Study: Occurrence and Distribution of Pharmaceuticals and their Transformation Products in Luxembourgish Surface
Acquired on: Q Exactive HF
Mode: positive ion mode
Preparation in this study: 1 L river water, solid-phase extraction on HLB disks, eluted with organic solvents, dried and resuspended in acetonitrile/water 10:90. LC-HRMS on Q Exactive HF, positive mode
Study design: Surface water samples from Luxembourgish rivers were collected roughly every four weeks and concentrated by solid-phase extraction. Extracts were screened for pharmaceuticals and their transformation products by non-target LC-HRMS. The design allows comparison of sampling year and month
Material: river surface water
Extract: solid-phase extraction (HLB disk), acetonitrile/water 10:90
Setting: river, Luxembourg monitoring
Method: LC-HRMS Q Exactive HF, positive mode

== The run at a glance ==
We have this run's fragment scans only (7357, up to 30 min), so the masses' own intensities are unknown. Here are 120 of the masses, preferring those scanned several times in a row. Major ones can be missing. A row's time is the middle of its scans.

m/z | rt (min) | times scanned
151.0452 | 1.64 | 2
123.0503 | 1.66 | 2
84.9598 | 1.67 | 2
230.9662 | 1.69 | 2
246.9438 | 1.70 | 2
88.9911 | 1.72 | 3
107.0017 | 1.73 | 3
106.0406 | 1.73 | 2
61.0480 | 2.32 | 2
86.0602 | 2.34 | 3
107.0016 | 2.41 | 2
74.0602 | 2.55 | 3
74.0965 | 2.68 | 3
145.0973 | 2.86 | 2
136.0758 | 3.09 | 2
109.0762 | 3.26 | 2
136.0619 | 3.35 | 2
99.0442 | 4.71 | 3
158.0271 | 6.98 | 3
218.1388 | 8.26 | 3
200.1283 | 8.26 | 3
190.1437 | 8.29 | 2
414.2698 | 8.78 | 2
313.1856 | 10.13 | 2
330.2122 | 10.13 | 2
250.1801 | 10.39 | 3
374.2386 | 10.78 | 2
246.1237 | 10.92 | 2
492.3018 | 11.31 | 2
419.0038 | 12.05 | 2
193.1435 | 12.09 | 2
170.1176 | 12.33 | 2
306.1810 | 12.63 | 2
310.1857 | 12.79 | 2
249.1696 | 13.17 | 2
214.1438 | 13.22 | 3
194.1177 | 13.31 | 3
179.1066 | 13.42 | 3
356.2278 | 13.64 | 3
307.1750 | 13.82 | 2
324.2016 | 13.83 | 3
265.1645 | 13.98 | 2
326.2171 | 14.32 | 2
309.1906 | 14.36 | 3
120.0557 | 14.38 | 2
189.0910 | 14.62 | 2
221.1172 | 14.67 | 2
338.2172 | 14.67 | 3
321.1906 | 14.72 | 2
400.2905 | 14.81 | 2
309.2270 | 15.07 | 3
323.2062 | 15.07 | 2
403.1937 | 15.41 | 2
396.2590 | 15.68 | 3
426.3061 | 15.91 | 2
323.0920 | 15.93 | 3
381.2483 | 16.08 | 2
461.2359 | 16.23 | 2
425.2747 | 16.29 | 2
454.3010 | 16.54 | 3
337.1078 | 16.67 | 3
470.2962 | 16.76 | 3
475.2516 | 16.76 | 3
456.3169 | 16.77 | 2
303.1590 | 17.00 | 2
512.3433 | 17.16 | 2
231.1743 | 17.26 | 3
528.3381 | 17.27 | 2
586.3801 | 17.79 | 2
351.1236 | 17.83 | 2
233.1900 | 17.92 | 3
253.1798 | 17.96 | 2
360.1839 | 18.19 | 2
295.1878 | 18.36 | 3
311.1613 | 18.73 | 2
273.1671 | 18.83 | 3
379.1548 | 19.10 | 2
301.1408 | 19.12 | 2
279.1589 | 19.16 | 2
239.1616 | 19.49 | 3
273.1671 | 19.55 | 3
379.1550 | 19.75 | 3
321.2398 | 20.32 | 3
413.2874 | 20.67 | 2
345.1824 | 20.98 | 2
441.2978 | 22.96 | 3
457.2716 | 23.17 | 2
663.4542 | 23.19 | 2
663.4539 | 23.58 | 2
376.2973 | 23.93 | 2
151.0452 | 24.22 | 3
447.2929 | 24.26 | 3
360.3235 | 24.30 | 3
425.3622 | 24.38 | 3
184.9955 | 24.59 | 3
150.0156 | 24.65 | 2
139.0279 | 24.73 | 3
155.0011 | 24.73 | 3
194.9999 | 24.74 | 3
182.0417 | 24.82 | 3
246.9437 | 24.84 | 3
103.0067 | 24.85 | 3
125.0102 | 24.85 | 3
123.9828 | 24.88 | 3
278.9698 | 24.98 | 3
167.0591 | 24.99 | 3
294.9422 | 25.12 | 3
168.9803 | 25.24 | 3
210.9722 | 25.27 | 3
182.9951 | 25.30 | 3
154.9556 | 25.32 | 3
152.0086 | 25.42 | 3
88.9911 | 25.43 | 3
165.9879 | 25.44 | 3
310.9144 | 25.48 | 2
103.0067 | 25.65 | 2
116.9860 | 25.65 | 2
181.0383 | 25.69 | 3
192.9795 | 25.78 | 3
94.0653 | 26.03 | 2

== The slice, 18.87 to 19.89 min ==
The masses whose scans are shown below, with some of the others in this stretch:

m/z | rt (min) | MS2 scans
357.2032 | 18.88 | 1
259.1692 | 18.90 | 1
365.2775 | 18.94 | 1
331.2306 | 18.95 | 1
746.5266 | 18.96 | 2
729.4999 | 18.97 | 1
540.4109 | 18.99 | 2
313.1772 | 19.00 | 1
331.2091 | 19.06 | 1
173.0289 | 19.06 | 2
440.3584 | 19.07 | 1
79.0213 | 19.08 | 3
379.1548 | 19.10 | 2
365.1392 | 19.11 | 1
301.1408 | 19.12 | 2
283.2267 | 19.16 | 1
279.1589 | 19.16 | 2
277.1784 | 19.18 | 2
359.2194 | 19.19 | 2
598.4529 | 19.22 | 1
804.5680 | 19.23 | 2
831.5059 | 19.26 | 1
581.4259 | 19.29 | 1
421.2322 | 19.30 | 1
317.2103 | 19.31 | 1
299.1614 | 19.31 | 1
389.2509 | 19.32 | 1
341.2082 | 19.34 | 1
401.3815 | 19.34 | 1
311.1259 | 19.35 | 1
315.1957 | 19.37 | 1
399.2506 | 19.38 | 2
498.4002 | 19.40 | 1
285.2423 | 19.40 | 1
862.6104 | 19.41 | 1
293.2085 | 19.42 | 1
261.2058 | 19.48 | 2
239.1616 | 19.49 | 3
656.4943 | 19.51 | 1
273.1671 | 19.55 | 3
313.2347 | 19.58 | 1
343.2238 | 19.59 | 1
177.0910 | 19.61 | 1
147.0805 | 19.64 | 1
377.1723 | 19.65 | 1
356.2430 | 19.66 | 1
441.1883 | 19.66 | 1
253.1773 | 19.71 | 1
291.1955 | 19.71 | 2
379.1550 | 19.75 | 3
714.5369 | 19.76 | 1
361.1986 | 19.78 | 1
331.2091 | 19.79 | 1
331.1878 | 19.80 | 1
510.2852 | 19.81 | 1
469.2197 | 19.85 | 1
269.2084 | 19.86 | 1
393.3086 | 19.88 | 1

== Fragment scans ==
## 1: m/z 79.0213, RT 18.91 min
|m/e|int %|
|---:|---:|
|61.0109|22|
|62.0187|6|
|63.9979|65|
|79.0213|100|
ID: Neutral losses: H2O to 61.0109. Dimethyl sulfoxide, C[S+](C)[O-]; C2H6OS, [M+H]+. No standard was run. (p = 0.90).
Structure candidates for C2H6OS [M+H]+, most likely first:
- Dimethyl sulfoxide, C[S+](C)[O-], p=0.90
- other, p=0.10

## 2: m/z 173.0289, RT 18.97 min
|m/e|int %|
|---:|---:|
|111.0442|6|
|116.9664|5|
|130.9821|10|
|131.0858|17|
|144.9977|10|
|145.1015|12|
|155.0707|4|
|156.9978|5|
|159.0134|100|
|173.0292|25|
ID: Neutral losses: C2H4 to 144.9977. Formula: undetermined. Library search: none.

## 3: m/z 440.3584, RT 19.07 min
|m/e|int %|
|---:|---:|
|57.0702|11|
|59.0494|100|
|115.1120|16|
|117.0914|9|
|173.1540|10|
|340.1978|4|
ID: Peaks explained: 115.1120 C7H15O+, 59.0494 C3H7O+, 57.0702 C4H9+. Likely formula C22H46O7 ([M+NH4]+, ion C22H50NO7+). (p = 0.98).
Structure candidates for C22H46O7 [M+NH4]+, most likely first:
- CCCCOCC(C)OCC(C)OCC(C)OCC(C)OCC(C)OCC(C)O, p=0.44
- CCCCOC(C)COC(C)COC(C)COC(C)COC(C)COC(C)CO, p=0.14
- CC(C)COC(C)COC(C)COC(C)COC(C)COC(C)COC(C)CO, p=0.05
- other, p=0.37

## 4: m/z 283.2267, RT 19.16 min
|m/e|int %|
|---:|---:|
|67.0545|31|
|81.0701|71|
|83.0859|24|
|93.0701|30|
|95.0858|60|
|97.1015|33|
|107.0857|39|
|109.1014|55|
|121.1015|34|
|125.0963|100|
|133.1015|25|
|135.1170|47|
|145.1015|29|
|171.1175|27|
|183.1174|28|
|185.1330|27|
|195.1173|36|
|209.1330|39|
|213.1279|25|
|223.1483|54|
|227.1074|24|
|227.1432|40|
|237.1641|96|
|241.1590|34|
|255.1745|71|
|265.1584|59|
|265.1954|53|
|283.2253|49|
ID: Assigned product ions: 125.0963 C8H13O+, 109.1014 C8H13+, 95.0858 C7H11+, 81.0701 C6H9+. Best ion formula, uncertain: C17H31O3+.

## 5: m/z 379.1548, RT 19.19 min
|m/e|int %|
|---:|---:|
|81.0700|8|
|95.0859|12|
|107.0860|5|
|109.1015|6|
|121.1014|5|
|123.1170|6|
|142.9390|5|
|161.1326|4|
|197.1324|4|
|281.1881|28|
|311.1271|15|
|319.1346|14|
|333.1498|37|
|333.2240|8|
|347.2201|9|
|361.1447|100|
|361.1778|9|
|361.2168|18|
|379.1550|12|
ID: Fragment formulas: 361.1447 C23H21O4+, 333.1498 C22H21O3+, 311.1271 C19H19O4+. The ion is best explained as C23H23O5+.

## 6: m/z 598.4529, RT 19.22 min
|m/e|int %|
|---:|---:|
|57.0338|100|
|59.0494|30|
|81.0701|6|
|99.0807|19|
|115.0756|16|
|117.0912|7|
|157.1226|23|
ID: Fragments: 59.0494 C3H7O+, 57.0338 C3H5O+. Likely formula C30H60O10 ([M+NH4]+, ion C30H64NO10+). (p = 0.95). Class: Organooxygen compounds.
Structure candidates for C30H60O10 [M+NH4]+, most likely first:
- C=CCOCC(C)OCC(C)OCC(C)OCC(C)OCC(C)OCC(C)OCC(C)OCC(C)OCC(C)O (in silico), p=0.18
- C=CCOC(C)COC(C)COC(C)COC(C)COC(C)COC(C)COC(C)COC(C)COC(C)CO (in silico), p=0.05
- other, p=0.77

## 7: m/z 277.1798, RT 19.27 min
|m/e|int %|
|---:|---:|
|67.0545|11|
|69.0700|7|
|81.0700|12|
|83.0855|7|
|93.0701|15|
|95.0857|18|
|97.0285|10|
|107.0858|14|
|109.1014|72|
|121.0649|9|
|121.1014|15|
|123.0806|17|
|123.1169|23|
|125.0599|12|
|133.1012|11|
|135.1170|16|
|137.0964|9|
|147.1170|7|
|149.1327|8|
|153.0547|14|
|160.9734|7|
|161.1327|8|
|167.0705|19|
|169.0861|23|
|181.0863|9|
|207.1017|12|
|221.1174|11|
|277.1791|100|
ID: Fragment formulas: 169.0861 C9H13O3+, 109.1014 C8H13+. Composition C17H25O3+; not identified further. (p = 0.99)

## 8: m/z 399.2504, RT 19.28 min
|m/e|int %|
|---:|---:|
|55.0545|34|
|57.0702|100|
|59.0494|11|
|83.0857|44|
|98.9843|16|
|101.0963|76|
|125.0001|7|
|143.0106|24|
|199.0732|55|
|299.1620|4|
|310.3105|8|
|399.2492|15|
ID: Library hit: Tri(butoxyethyl)phosphate; C18H39O7P; [M+H]+; CCCCOCCOP(=O)(OCCOCCCC)OCCOCCCC. Belongs to Organic acids and derivatives / Organic phosphoric acids and derivatives.

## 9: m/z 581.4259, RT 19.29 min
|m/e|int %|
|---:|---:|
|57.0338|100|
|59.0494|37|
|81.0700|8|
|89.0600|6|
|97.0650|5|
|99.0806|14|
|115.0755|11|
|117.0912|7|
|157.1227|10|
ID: Appears at about the same time as scan 6, and the two masses fit one molecule, C30H60O10, as [M+NH4]+ there and [M+H]+ here. That would make the ion C30H61O10+.

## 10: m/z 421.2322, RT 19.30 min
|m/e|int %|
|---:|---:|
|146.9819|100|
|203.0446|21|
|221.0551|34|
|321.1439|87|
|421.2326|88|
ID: Comes out with scan 8, and the two masses fit one molecule, C18H39O7P, as [M+H]+ there and [M+Na]+ here. So this ion is probably C18H39NaO7P+.
Structure candidates for C18H39O7P [M+Na]+, most likely first:
- Tri(butoxyethyl)phosphate, CCCCOCCOP(=O)(OCCOCCCC)OCCOCCCC, p=0.17
- other, p=0.83

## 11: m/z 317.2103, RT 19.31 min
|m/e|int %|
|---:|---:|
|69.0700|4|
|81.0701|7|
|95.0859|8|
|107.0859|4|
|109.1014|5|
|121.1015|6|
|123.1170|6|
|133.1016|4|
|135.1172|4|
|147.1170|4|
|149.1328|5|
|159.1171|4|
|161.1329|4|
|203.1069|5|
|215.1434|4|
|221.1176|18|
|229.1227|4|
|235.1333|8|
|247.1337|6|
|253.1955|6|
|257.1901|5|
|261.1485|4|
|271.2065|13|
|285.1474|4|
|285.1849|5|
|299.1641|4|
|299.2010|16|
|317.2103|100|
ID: Assigned ions: 299.2010 C20H27O2+, 221.1176 C13H17O3+. Composition C20H29O3+; not identified further. (p = 0.98)

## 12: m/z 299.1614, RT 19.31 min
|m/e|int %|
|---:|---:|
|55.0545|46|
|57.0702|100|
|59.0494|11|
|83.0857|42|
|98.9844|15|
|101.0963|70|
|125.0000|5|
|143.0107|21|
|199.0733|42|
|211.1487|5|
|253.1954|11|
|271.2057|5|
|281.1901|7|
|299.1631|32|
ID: Assigned product ions: 101.0963 C6H13O+, 57.0702 C4H9+, 55.0545 C4H7+. Level 2: Bis(2-butoxyethyl) hydrogen phosphate | C12H27O6P | [M+H]+ | C(COCCCC)OP(=O)(O)OCCOCCCC

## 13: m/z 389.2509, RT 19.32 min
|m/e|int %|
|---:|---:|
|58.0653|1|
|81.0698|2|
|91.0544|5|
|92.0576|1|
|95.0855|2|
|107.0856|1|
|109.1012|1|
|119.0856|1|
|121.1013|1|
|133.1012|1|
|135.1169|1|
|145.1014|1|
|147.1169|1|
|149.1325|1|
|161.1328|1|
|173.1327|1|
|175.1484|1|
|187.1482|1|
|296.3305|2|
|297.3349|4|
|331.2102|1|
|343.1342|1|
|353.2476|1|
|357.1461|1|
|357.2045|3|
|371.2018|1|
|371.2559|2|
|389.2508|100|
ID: Low-mass fragments fit 135.1169 C10H15+, 95.0855 C7H11+, 91.0544 C7H7+, 81.0698 C6H9+, 58.0653 C3H8N+. Possible markers: 91.0544 (benzyl or tropylium). Formula: undetermined. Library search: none.

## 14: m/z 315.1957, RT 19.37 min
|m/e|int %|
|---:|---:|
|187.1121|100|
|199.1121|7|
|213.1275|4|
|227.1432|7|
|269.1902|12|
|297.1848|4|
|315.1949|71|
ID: Neutral losses: CH2O2 (formic acid (or H2O + CO)) to 269.1902. 1,4a-dimethyl-9-oxo-7-propan-2-yl-3,4,10,10a-tetrahydro-2H-phenanthrene-1-carboxylic acid, C20H26O3, [M+H]+, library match (level 2). SMILES CC(C)c1ccc2c(c1)C(=O)CC1C(C)(C(=O)O)CCCC21C. Compound class: Lipids and lipid-like molecules > Prenol lipids.

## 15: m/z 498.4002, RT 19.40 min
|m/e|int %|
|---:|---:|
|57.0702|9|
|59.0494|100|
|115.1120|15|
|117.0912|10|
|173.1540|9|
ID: Peaks explained: 173.1540 C10H21O2+, 117.0912 C6H13O2+, 115.1120 C7H15O+, 59.0494 C3H7O+. Likely formula C25H52O8 ([M+NH4]+, ion C25H56NO8+). (p = 0.96). Class: Organooxygen compounds.
Structure candidates for C25H52O8 [M+NH4]+, most likely first:
- CCCCOCC(C)OCC(C)OCC(C)OCC(C)OCC(C)OCC(C)OCC(C)O, p=0.25
- CCCCOC(C)COC(C)COC(C)COC(C)COC(C)COC(C)COC(C)CO, p=0.07
- other, p=0.68

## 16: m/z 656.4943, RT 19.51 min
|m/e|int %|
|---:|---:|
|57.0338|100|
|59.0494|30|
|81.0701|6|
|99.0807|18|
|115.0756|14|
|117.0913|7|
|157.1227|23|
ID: Peaks explained: 157.1227 C9H17O2+, 117.0913 C6H13O2+, 115.0756 C6H11O2+, 99.0807 C6H11O+, 59.0494 C3H7O+, 57.0338 C3H5O+. Likely formula C33H66O11 ([M+NH4]+, ion C33H70NO11+). (p = 0.96). Class: Organooxygen compounds.
Structure candidates for C33H66O11 [M+NH4]+, most likely first:
- C=CCOCC(C)OCC(C)OCC(C)OCC(C)OCC(C)OCC(C)OCC(C)OCC(C)OCC(C)OCC(C)O (in silico), p=0.10
- C=CCOC(C)COC(C)COC(C)COC(C)COC(C)COC(C)COC(C)COC(C)COC(C)COC(C)CO (in silico), p=0.08
- CCC(C)(C)C(=O)OCC(C)OCC(C)OCC(C)OCC(C)OCC(C)OCC(C)OCC(C)OCC(C)OCC(C)O, p=0.03
- C=CCOCCCOCCCOCCCOCCCOCCCOCCCOCCCOCCCOCCCOCC(C)O, p=0.03
- other, p=0.76

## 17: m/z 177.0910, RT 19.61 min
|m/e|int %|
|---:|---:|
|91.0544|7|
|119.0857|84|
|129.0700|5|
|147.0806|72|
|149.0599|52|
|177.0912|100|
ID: Assigned ions: 149.0599 C9H9O2+, 147.0806 C10H11O+, 119.0857 C9H11+, 91.0544 C7H7+. Composition C11H13O2+; not identified further. (p = 1.00) Class: Benzodioxoles.

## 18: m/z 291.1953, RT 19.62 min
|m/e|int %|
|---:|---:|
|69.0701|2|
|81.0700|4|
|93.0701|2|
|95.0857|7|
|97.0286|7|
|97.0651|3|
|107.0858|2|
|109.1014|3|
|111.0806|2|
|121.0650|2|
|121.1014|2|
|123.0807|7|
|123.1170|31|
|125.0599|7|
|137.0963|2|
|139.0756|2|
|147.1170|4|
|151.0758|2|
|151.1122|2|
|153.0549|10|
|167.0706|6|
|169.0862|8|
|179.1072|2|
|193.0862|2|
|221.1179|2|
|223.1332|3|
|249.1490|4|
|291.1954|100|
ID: Peaks explained: 169.0862 C9H13O3+, 153.0549 C8H9O3+, 123.1170 C9H15+, 123.0807 C8H11O+, 97.0286 C5H5O2+, 95.0857 C7H11+. Best ion formula, uncertain: C18H27O3+. (p = 0.77)

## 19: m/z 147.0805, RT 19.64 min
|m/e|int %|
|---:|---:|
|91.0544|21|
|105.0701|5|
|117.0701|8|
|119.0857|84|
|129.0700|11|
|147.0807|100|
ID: Assigned ions: 129.0700 C10H9+, 119.0857 C9H11+, 117.0701 C9H9+, 91.0544 C7H7+. Composition C10H11O+; not identified further. (p = 1.00)

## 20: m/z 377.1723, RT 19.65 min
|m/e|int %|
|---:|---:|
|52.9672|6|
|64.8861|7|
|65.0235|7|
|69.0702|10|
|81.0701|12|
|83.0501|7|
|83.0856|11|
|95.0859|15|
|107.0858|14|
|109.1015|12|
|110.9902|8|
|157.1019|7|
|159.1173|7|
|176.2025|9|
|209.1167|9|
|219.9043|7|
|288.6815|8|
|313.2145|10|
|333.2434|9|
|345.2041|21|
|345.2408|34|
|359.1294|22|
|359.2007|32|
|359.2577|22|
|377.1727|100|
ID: Best ion formula, uncertain: C19H30KO5+. This ion alone may not settle the call.

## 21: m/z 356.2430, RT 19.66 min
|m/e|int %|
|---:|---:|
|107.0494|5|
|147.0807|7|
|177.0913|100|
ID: Fragments: 177.0913 C11H13O2+, 147.0807 C10H11O+, 107.0494 C7H7O+. [M+NH4]+ of C19H30O5, probably Piperonyl butoxide, CCCCOCCOCCOCc1cc2c(cc1CCC)OCO2. (p = 0.89). Class: Benzodioxoles.
Structure candidates for C19H30O5 [M+NH4]+, most likely first:
- Piperonyl butoxide, CCCCOCCOCCOCc1cc2c(cc1CCC)OCO2, p=0.89
- other, p=0.11

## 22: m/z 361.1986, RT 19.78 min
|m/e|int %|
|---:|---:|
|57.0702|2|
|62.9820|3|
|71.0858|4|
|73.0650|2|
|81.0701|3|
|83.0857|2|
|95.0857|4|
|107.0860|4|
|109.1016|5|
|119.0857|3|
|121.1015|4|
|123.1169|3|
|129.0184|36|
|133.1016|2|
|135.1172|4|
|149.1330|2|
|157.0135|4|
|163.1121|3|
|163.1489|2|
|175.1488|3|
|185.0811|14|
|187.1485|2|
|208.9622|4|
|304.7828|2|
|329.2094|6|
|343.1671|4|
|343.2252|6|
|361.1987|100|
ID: Assigned ions: 185.0811 C9H13O4+, 129.0184 C5H5O4+. Likely formula C19H30O5 ([M+Na]+, ion C19H30NaO5+). (p = 0.91).
Structure candidates for C19H30O5 [M+Na]+, most likely first:
- idebenone, COC1=C(OC)C(=O)C(CCCCCCCCCCO)=C(C)C1=O, p=0.28
- CC(=O)C1(C)CCC2CC(C)(C(=O)CO)CCC2(C)C1CC(=O)O, p=0.06
- CC1(C(=O)O)CCC2C(CCC3CC(O)CCC32C)C1CC(=O)O, p=0.03
- other, p=0.63

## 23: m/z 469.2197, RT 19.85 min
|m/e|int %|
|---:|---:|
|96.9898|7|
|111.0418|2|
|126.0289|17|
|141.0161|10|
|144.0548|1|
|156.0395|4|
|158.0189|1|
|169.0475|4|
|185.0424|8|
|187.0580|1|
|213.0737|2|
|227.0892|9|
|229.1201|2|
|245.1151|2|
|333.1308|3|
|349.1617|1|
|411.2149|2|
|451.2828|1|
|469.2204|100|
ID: Fragments: 333.1308 C16H22NaO6+, 227.0892 C9H16NaO5+, 185.0424 C6H10NaO5+, 169.0475 C6H10NaO4+, 141.0161 C4H6NaO4+, 96.9898 C2H2NaO3+. Likely formula C25H34O7 ([M+Na]+, ion C25H34NaO7+). (p = 0.92)

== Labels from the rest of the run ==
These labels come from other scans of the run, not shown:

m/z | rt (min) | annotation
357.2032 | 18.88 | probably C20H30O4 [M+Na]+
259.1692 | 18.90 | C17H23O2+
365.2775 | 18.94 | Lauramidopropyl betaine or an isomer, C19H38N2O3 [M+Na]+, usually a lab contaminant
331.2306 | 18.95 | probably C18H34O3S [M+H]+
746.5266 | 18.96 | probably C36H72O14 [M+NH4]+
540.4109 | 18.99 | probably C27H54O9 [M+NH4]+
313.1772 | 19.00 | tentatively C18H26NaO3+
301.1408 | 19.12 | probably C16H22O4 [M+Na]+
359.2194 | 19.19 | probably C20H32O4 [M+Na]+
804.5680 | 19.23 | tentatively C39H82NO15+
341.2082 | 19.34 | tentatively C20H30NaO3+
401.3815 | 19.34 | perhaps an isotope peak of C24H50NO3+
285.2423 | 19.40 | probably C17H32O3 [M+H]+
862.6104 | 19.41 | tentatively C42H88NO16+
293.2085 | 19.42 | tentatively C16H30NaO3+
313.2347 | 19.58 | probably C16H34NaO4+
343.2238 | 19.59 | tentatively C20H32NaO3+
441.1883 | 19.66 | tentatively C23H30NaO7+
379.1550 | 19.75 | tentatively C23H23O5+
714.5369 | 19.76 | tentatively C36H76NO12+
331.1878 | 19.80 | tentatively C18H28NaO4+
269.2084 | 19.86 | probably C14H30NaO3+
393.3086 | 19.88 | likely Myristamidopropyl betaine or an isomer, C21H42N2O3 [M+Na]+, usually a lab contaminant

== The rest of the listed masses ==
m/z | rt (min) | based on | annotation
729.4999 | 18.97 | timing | probably [M+H]+ of the molecule that gives 746.5266 (C36H72O14)
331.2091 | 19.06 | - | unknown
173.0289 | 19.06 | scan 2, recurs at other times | unknown (perhaps background, or a peak's tail)
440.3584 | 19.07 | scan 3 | probably C22H46O7 [M+NH4]+
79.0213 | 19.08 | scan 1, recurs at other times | Dimethyl sulfoxide, C2H6OS [M+H]+, usually a lab contaminant (perhaps background, or a peak's tail)
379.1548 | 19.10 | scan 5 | C23H23O5+
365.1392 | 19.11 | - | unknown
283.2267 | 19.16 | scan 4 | tentatively C17H31O3+
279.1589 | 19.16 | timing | probably [M+H]+ of the molecule that gives 301.1408 (C16H22O4)
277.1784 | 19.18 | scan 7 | C17H25O3+
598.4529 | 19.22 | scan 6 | probably C30H60O10 [M+NH4]+
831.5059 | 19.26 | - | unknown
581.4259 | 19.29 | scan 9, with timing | probably [M+H]+ of the molecule that gives 598.4529 (C30H60O10)
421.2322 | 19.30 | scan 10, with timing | probably [M+Na]+ of the molecule that gives 399.2506 (putatively Tri(butoxyethyl)phosphate), usually a lab contaminant
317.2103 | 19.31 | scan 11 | C20H29O3+
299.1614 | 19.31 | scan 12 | putatively Bis(2-butoxyethyl) hydrogen phosphate, C12H27O6P [M+H]+, usually a lab contaminant
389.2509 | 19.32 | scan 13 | unknown
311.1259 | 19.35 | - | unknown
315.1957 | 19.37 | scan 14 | putatively 1,4a-dimethyl-9-oxo-7-propan-2-yl-3,4,10,10a-tetrahydro-2H-phenanthrene-1-carboxylic acid, C20H26O3 [M+H]+
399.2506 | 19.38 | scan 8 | putatively Tri(butoxyethyl)phosphate, C18H39O7P [M+H]+, usually a lab contaminant
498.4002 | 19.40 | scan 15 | probably C25H52O8 [M+NH4]+
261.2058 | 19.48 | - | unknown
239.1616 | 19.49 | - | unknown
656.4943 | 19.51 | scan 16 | probably C33H66O11 [M+NH4]+
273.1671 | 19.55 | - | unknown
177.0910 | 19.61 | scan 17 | C11H13O2+
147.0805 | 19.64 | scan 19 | C10H11O+
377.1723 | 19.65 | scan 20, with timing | probably [M+K]+ of the molecule that gives 356.2430 (likely Piperonyl butoxide)
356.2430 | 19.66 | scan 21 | likely Piperonyl butoxide, C19H30O5 [M+NH4]+
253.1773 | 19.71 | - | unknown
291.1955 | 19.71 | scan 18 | tentatively C18H27O3+
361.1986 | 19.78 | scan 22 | probably C19H30O5 [M+Na]+
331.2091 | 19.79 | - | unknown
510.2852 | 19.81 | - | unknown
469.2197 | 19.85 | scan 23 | probably C25H34O7 [M+Na]+

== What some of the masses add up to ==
- At 18.96 min, 2 masses probably come from one molecule, C36H72O14: 746.5266 [M+NH4]+ and 729.4999 [M+H]+.
- At 19.12 min, 2 masses probably come from one molecule, C16H22O4: 301.1408 [M+Na]+ and 279.1589 [M+H]+.
- At 19.22 min, 2 masses probably come from one molecule, C30H60O10: 598.4529 [M+NH4]+ and 581.4259 [M+H]+.
- At 19.38 min, 2 masses probably come from one molecule, putatively Tri(butoxyethyl)phosphate (C18H39O7P), usually a lab contaminant: 399.2506 [M+H]+ and 421.2322 [M+Na]+.
- At 19.66 min, 2 masses probably come from one molecule, likely Piperonyl butoxide (C19H30O5): 356.2430 [M+NH4]+ and 377.1723 [M+K]+.